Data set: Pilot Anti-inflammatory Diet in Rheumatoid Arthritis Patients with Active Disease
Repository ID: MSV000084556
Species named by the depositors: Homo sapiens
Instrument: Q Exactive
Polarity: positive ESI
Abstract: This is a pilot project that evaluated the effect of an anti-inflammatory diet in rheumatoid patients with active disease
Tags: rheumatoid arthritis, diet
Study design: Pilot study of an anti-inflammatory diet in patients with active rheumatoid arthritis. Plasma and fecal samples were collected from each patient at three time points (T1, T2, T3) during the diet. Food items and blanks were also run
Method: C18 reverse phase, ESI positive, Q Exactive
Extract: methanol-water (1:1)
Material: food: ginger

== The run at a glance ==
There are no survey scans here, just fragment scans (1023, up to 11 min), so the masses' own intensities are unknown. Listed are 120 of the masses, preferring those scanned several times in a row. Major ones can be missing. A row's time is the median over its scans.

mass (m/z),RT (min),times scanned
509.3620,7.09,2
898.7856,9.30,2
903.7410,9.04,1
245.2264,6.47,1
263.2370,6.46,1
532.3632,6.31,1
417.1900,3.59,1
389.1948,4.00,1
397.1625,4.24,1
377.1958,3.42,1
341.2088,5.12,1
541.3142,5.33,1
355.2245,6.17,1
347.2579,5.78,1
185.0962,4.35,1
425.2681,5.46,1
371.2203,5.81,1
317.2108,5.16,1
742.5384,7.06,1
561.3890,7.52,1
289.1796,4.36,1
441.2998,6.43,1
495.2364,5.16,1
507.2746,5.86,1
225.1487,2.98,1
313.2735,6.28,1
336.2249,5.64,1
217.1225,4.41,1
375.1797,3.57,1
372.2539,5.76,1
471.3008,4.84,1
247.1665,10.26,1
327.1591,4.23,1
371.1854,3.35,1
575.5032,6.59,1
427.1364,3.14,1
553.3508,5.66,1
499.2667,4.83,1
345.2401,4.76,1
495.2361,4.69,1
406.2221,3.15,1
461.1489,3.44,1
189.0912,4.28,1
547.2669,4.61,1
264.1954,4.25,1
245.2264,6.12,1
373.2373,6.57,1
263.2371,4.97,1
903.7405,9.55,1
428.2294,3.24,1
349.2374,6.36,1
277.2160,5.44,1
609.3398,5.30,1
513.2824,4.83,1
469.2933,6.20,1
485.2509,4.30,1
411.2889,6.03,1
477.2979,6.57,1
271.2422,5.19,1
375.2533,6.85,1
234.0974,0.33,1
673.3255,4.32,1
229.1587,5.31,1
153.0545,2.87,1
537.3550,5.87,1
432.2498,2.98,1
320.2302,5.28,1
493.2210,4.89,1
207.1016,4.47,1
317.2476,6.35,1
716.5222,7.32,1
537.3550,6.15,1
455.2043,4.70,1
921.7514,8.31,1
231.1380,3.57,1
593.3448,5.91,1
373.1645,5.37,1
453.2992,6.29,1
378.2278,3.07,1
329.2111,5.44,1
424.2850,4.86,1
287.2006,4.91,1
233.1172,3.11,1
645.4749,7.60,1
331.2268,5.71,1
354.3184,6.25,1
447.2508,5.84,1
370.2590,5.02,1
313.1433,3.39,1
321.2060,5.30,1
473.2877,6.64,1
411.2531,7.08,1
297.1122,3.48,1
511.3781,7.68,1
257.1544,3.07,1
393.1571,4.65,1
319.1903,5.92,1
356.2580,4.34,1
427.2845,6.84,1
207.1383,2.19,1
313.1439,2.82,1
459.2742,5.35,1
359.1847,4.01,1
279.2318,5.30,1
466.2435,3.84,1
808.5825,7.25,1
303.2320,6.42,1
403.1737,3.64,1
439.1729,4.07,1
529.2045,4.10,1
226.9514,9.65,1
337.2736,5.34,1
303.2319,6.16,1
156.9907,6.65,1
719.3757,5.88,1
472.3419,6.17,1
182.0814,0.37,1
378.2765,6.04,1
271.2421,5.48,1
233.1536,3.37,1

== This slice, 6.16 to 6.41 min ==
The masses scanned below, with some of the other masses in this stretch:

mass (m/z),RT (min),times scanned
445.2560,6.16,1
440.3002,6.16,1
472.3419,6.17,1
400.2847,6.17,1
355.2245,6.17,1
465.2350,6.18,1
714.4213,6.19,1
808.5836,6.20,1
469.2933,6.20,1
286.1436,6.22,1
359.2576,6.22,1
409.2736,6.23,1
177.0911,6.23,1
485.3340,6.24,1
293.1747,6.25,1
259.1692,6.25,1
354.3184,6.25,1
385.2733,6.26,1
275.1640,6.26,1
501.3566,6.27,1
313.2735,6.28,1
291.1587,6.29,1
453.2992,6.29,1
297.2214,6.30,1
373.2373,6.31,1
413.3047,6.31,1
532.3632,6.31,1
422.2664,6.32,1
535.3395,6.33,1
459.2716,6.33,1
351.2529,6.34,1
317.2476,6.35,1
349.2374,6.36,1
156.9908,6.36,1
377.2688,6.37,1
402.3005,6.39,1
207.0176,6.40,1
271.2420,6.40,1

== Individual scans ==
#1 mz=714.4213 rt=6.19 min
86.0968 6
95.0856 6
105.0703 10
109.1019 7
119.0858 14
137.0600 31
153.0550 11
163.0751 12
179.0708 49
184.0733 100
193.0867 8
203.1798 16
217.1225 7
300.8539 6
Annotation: Candidate ion formulas, none certain: C40H60NO10+, score 0.72. Assuming C40H60NO10+: assigned product ions: 217.1225 C14H17O2+, 203.1798 C15H23+, 193.0867 C11H13O3+, 179.0708 C10H11O3+, 163.0751 C10H11O2+, 153.0550 C8H9O3+, 119.0858 C9H11+, 109.1019 C8H13+, 105.0703 C8H9+, 95.0856 C7H11+, 86.0968 C5H12N+. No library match.

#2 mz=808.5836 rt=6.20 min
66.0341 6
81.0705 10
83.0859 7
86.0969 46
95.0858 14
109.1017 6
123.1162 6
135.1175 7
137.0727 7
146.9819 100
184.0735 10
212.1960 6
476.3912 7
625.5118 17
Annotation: Likely formula C44H84NO8P ([M+Na]+, ion C44H84NNaO8P+). Likely class: Glycerophospholipids.
Assigned peaks: 66.0341: C4H4N+; 81.0705: C6H9+; 83.0859: C6H11+; 86.0969: C5H12N+; 95.0858: C7H11+; 109.1017: C8H13+; 123.1162: C9H15+; 135.1175: C10H15+; 146.9819: C2H5NaO4P+

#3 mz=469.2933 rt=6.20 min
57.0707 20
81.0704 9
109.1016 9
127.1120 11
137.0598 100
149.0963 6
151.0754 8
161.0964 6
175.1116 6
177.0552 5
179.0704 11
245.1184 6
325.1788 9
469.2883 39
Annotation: Candidate ion formulas, none certain: C22H46O8P+, score 0.54; C29H41O5+, score 0.41. Top candidate: [M+H]+ of C22H45O8P. Assuming C22H46O8P+: peaks explained: 325.1788 C14H30O6P+, 245.1184 C15H17O3+, 179.0704 C10H11O3+, 177.0552 C10H9O3+, 175.1116 C12H15O+, 161.0964 C11H13O+, 151.0754 C9H11O2+, 149.0963 C10H13O+, 127.1120 C8H15O+, 109.1016 C8H13+, 81.0704 C6H9+, 57.0707 C4H9+. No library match.

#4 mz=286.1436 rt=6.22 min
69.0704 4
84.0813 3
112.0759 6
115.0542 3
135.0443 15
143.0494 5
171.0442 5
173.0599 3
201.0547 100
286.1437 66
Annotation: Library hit: Piperine; C17H19NO3; [M+H]+; C(=O)(C=CC=Cc1ccc2c(c1)OCO2)N1CCCCC1. Compound class: Alkaloids and derivatives.
Assigned peaks: 69.0704: C5H9+; 84.0813: C5H10N+ tetrahydropyridinium (piperidine type); 112.0759: C6H10NO+ (piece *C(=O)N1CCCCC1); 115.0542: C9H7+; 135.0443: C8H7O2+; 143.0494: C10H7O+; 171.0442: C11H7O2+; 173.0599: C11H9O2+ (piece *C=CC=Cc1ccc2c(c1)OCO2); 201.0547: C12H9O3+ (piece *C(=O)C=CC=Cc1ccc2c(c1)OCO2); 286.1437: C17H20NO3+ (precursor)

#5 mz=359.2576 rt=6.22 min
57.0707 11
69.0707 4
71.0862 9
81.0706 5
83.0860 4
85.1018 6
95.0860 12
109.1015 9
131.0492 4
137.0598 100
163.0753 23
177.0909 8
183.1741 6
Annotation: Ion formula probably C23H35O3+.
Chance of each structure: [12]-Gingerdione, CCCCCCCCCCCC(=O)CC(=O)CCc1ccc(O)c(OC)c1 as [M+H-H2O]+, p=20%; 1-(4-hydroxy-3-methoxyphenyl)hexadeca-1,3-dien-5-one, CCCCCCCCCCCC(=O)C=CC=Cc1ccc(O)c(OC)c1 as [M+H]+, p=5%; not listed, p=75%
Assigned peaks: 57.0707: C4H9+; 69.0707: C5H9+; 71.0862: C5H11+; 81.0706: C6H9+; 85.1018: C6H13+; 95.0860: C7H11+; 109.1015: C8H13+; 163.0753: C10H11O2+; 177.0909: C11H13O2+; 183.1741: C12H23O+

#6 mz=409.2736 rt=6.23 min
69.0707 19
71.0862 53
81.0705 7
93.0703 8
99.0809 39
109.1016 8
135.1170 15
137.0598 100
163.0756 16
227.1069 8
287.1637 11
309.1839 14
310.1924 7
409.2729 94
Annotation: The ion is C27H37O3+.
Assigned peaks: 69.0707: C5H9+; 71.0862: C5H11+; 81.0705: C6H9+; 93.0703: C7H9+; 99.0809: C6H11O+; 109.1016: C8H13+; 135.1170: C10H15+; 163.0756: C10H11O2+; 227.1069: C15H15O2+; 287.1637: C18H23O3+; 409.2729: C27H37O3+ (precursor)

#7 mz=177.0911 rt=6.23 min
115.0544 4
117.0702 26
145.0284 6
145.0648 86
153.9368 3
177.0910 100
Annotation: The ion is C11H13O2+. May be an in-source fragment.
Assigned peaks: 115.0544: C9H7+ (loss of C2H6O2); 117.0702: C9H9+ (loss of C2H4O2); 145.0648: C10H9O+ (loss of CH4O); 177.0910: C11H13O2+ (precursor)

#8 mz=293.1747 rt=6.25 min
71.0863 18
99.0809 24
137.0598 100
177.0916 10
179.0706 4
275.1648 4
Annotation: [M+H]+ of C17H24O4; best candidate, uncertain: Gingerdione, CCCCCC(=O)CC(=O)CCc1ccc(O)c(OC)c1. Likely class: Phenols.
Chance of each structure for C17H24O4 [M+H]+: Gingerdione, CCCCCC(=O)CC(=O)CCc1ccc(O)c(OC)c1, p=64%; not listed, p=36%
Assigned peaks: 71.0863: C5H11+; 99.0809: C6H11O+; 177.0916: C11H13O2+; 179.0706: C10H11O3+

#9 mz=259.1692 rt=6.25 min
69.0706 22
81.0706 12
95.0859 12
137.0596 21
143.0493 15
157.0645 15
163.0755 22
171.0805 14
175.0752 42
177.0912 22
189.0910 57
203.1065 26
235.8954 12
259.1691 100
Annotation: The ion is C17H23O2+.
Assigned peaks: 69.0706: C5H9+; 81.0706: C6H9+; 95.0859: C7H11+; 143.0493: C10H7O+; 157.0645: C11H9O+; 163.0755: C10H11O2+ (loss of C7H12); 171.0805: C12H11O+ (loss of C5H12O); 175.0752: C11H11O2+ (loss of C6H12); 177.0912: C11H13O2+ (loss of C6H10); 189.0910: C12H13O2+ (loss of C5H10); 203.1065: C13H15O2+ (loss of C4H8); 259.1691: C17H23O2+ (precursor)

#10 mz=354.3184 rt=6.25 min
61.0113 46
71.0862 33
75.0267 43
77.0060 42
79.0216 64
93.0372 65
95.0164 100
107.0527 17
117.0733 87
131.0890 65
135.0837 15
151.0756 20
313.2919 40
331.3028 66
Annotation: Small ions: 71.0862 C5H11+. No confident formula. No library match.

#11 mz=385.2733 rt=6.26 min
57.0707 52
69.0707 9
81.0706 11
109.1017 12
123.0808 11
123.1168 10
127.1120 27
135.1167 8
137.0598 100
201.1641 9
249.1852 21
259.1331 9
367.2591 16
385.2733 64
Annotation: The ion is C25H37O3+.
Assigned peaks: 57.0707: C4H9+; 69.0707: C5H9+; 81.0706: C6H9+; 109.1017: C8H13+; 123.0808: C8H11O+; 123.1168: C9H15+; 127.1120: C8H15O+; 135.1167: C10H15+; 201.1641: C15H21+; 249.1852: C16H25O2+; 259.1331: C16H19O3+; 385.2733: C25H37O3+ (precursor)

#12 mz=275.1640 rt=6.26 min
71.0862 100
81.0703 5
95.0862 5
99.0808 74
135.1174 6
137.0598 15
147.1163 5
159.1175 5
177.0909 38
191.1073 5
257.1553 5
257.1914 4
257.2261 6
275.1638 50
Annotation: The ion is C17H23O3+.
Assigned peaks: 71.0862: C5H11+; 81.0703: C6H9+; 95.0862: C7H11+; 99.0808: C6H11O+; 135.1174: C10H15+; 147.1163: C11H15+; 159.1175: C12H15+; 177.0909: C11H13O2+ (loss of C6H10O); 191.1073: C12H15O2+ (loss of C5H8O); 275.1638: C17H23O3+ (precursor)

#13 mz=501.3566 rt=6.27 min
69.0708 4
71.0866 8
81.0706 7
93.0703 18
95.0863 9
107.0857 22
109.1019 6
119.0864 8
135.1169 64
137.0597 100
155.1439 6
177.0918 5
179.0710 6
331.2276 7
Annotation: Ion formula probably C31H49O5+.
Assigned peaks: 69.0708: C5H9+; 71.0866: C5H11+; 81.0706: C6H9+; 93.0703: C7H9+; 95.0863: C7H11+; 107.0857: C8H11+; 109.1019: C8H13+; 119.0864: C9H11+; 135.1169: C10H15+; 155.1439: C10H19O+; 177.0918: C11H13O2+; 179.0710: C10H11O3+; 331.2276: C21H31O3+

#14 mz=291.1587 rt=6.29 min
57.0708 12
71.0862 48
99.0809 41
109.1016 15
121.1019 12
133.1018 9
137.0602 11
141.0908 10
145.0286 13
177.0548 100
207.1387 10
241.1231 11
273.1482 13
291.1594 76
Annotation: The ion is C17H23O4+.
Assigned peaks: 57.0708: C4H9+; 71.0862: C5H11+; 99.0809: C6H11O+; 109.1016: C8H13+; 121.1019: C9H13+; 133.1018: C10H13+; 141.0908: C8H13O2+; 145.0286: C9H5O2+; 177.0548: C10H9O3+; 207.1387: C13H19O2+ (loss of C4H4O2); 241.1231: C16H17O2+; 273.1482: C17H21O3+ (loss of H2O); 291.1594: C17H23O4+ (precursor)

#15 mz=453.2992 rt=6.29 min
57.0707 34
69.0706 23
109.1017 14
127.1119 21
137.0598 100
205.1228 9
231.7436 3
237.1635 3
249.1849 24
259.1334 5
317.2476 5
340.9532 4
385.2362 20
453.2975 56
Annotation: Losses from the precursor: C5H8 to 385.2362. Small ions: 127.1119 C8H15O+, 109.1017 C8H13+. No confident formula. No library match.

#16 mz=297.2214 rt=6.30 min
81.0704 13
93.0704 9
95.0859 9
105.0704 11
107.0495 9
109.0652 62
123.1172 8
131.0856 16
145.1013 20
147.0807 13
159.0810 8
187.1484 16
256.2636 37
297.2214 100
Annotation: The ion is C21H29O+.
Chance of each structure for C21H28O [M+H]+: CC#CC1CCC2C3CCC4=CC(=O)CCC4C3CCC12C, p=6%; C=C1CC2(CC)C(=C)CCC2C2CCC3=CC(=O)CCC3C12, p=4%; C#CC1(C)CCC2C3CCC4=CC(=O)CCC4C3CCC21C, p=3%; not listed, p=87%
Assigned peaks: 81.0704: C6H9+; 93.0704: C7H9+; 95.0859: C7H11+; 105.0704: C8H9+; 107.0495: C7H7O+; 109.0652: C7H9O+; 123.1172: C9H15+; 131.0856: C10H11+; 145.1013: C11H13+; 147.0807: C10H11O+; 159.0810: C11H11O+; 187.1484: C14H19+; 297.2214: C21H29O+ (precursor)

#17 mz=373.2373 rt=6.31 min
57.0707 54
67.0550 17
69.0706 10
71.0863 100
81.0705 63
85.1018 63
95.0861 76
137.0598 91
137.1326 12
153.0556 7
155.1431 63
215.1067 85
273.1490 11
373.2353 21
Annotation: Likely formula C23H32O4 ([M+H]+, ion C23H33O4+).
Assigned peaks: 57.0707: C4H9+; 67.0550: C5H7+; 69.0706: C5H9+; 71.0863: C5H11+; 81.0705: C6H9+; 85.1018: C6H13+; 95.0861: C7H11+; 137.1326: C10H17+; 153.0556: C8H9O3+; 155.1431: C10H19O+; 215.1067: C14H15O2+; 273.1490: C17H21O3+; 373.2353: C23H33O4+ (precursor)

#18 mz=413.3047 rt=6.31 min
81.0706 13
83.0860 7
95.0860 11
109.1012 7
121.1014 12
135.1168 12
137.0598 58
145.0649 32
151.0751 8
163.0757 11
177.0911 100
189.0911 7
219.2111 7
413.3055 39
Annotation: The ion is C27H41O3+. Likely class: Prenol lipids.
Assigned peaks: 81.0706: C6H9+; 83.0860: C6H11+; 95.0860: C7H11+; 109.1012: C8H13+; 121.1014: C9H13+; 135.1168: C10H15+; 145.0649: C10H9O+; 151.0751: C9H11O2+; 163.0757: C10H11O2+; 177.0911: C11H13O2+; 189.0911: C12H13O2+; 219.2111: C16H27+; 413.3055: C27H41O3+ (precursor)

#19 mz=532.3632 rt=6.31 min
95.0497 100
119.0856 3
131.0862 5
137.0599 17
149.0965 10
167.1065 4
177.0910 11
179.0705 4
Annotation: Precursor ion composition C31H50NO6+; no structure assigned.
Assigned peaks: 95.0497: C6H7O+; 131.0862: C10H11+; 149.0965: C10H13O+; 177.0910: C11H13O2+; 179.0705: C10H11O3+

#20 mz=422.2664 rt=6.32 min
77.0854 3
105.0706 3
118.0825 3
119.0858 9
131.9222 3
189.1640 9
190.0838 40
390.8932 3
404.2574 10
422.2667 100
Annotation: Losses from the precursor: H2O to 404.2574. Candidate ion formulas, none certain: C20H41NO6P+, score 0.77. Top candidate: [M+H]+ of C20H40NO6P. Assuming C20H41NO6P+: fragments: 404.2574 C20H39NO5P+, 189.1640 C14H21+, 119.0858 C9H11+, 105.0706 C8H9+. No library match.

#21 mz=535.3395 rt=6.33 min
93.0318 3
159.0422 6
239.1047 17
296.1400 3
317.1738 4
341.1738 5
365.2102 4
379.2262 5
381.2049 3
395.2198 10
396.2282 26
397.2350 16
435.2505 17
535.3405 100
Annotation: Candidate ion formulas, none certain: C27H52O8P+, score 0.62. Top candidate: [M+H]+ of C27H51O8P. Assuming C27H52O8P+: fragment formulas: 435.2505 C21H40O7P+, 397.2350 C18H38O7P+, 395.2198 C18H36O7P+, 381.2049 C17H34O7P+, 379.2262 C18H36O6P+, 365.2102 C17H34O6P+, 341.1738 C14H30O7P+, 317.1738 C12H30O7P+, 239.1047 C9H20O5P+, 159.0422 C3H12O5P+. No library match.

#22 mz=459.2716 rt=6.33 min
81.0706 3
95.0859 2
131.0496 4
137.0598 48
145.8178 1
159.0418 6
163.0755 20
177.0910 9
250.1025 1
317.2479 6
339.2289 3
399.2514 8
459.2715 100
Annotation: Likely formula C25H40O6 ([M+Na]+, ion C25H40NaO6+). Likely class: Fatty Acyls.
Chance of each structure for C25H40O6 [M+Na]+: diacetoxy-10-gingerdiol, CCCCCCCCCC(CC(CCc1ccc(O)c(OC)c1)OC(C)=O)OC(C)=O, p=45%; CCCCCC(CCC)C(CC(CCc1ccc(O)c(OC)c1)OC(C)=O)OC(C)=O (in silico), p=3%; not listed, p=52%
Assigned peaks: 81.0706: C6H9+; 131.0496: C9H7O+; 159.0418: C8H8NaO2+; 163.0755: C10H11O2+; 177.0910: C11H13O2+; 317.2479: C21H33O2+; 339.2289: C21H32NaO2+; 399.2514: C23H36NaO4+ (loss of C2H4O2); 459.2715: C25H40NaO6+ (precursor)

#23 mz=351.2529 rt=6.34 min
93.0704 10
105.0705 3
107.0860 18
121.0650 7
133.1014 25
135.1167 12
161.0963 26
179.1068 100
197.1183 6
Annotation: Likely formula C21H34O4 ([M+H]+, ion C21H35O4+).
Chance of each structure for C21H34O4 [M+H]+: CCCCCCCCCC(=O)OC1CC(C)(C)C2=CC(=O)OC2(C)C1 (in silico), p=15%; CC(C)CC(C)(C(=O)OC1(C)CC2CC(C1)C1C(=O)OCC21)C(C)C, p=12%; not listed, p=73%
Assigned peaks: 93.0704: C7H9+; 107.0860: C8H11+; 121.0650: C8H9O+; 133.1014: C10H13+; 135.1167: C10H15+; 161.0963: C11H13O+; 179.1068: C11H15O2+; 197.1183: C11H17O3+

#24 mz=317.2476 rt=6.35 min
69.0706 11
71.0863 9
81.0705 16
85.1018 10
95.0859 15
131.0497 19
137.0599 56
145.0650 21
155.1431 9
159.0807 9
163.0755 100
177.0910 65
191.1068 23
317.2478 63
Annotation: The ion is C21H33O2+.
Assigned peaks: 69.0706: C5H9+; 71.0863: C5H11+; 81.0705: C6H9+; 85.1018: C6H13+; 95.0859: C7H11+; 131.0497: C9H7O+; 145.0650: C10H9O+; 155.1431: C10H19O+; 159.0807: C11H11O+; 163.0755: C10H11O2+; 177.0910: C11H13O2+; 191.1068: C12H15O2+; 317.2478: C21H33O2+ (precursor)

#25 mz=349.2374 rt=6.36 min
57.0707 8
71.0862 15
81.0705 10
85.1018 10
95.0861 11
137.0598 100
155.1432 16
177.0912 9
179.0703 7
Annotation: [M+H]+ of C21H32O4; a weak lead is [10]-Gingerdione, CCCCCCCCCC(=O)CC(=O)CCc1ccc(O)c(OC)c1 or something close to it. Likely class: Phenols.
Chance of each structure for C21H32O4 [M+H]+: [10]-Gingerdione, CCCCCCCCCC(=O)CC(=O)CCc1ccc(O)c(OC)c1, p=19%; not listed, p=81%
Assigned peaks: 57.0707: C4H9+; 71.0862: C5H11+; 81.0705: C6H9+; 85.1018: C6H13+; 95.0861: C7H11+; 155.1432: C10H19O+; 177.0912: C11H13O2+; 179.0703: C10H11O3+

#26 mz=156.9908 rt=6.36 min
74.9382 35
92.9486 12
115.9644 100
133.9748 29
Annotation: Likely inorganic or metal-containing ion.

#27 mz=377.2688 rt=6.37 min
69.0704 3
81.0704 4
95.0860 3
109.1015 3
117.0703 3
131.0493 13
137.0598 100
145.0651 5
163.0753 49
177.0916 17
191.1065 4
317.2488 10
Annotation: The ion is C23H37O4+.
Assigned peaks: 81.0704: C6H9+; 131.0493: C9H7O+; 145.0651: C10H9O+; 163.0753: C10H11O2+; 177.0916: C11H13O2+; 191.1065: C12H15O2+; 317.2488: C21H33O2+ (loss of C2H4O2)

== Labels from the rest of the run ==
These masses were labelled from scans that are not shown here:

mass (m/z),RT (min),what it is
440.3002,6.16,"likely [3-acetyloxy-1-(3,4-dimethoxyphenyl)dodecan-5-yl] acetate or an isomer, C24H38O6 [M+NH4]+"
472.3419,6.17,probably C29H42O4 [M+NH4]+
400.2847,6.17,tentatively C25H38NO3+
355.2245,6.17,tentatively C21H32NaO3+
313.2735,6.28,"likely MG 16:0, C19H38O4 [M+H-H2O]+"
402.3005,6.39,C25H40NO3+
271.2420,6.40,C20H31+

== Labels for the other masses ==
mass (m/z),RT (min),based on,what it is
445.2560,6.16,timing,probably [M+Na]+ of the molecule that gives 440.3002 (C24H38O6)
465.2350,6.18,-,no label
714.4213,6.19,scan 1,no label
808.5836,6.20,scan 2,probably C44H84NO8P [M+Na]+
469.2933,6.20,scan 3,no label
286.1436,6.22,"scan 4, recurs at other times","putatively Piperine, C17H19NO3 [M+H]+ (perhaps background, or a peak's tail)"
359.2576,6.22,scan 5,tentatively C23H35O3+
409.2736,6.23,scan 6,C27H37O3+
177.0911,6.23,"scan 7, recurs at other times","C11H13O2+ (perhaps background, or a peak's tail)"
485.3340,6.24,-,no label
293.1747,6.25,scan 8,"tentatively Gingerdione, C17H24O4 [M+H]+"
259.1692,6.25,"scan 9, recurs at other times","C17H23O2+ (perhaps background, or a peak's tail)"
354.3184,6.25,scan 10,no label
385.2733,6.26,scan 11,C25H37O3+
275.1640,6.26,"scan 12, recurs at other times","C17H23O3+ (perhaps background, or a peak's tail)"
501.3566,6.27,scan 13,tentatively C31H49O5+
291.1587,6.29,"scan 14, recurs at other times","C17H23O4+ (perhaps background, or a peak's tail)"
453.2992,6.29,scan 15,no label
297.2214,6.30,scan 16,C21H29O+
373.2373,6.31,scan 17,probably C23H32O4 [M+H]+
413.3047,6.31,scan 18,C27H41O3+
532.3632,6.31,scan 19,C31H50NO6+
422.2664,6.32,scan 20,no label
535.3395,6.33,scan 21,no label
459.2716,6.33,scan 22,probably C25H40O6 [M+Na]+
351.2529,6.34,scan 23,probably C21H34O4 [M+H]+
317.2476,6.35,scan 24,C21H33O2+
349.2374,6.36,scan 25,"tentatively [10]-Gingerdione or an isomer, C21H32O4 [M+H]+"
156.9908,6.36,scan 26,probably an inorganic or metal-containing ion
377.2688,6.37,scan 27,C23H37O4+
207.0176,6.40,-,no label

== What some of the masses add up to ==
- At 6.16 min, 2 masses probably come from one molecule, likely [3-acetyloxy-1-(3,4-dimethoxyphenyl)dodecan-5-yl] acetate or an isomer (C24H38O6): 440.3002 [M+NH4]+ and 445.2560 [M+Na]+.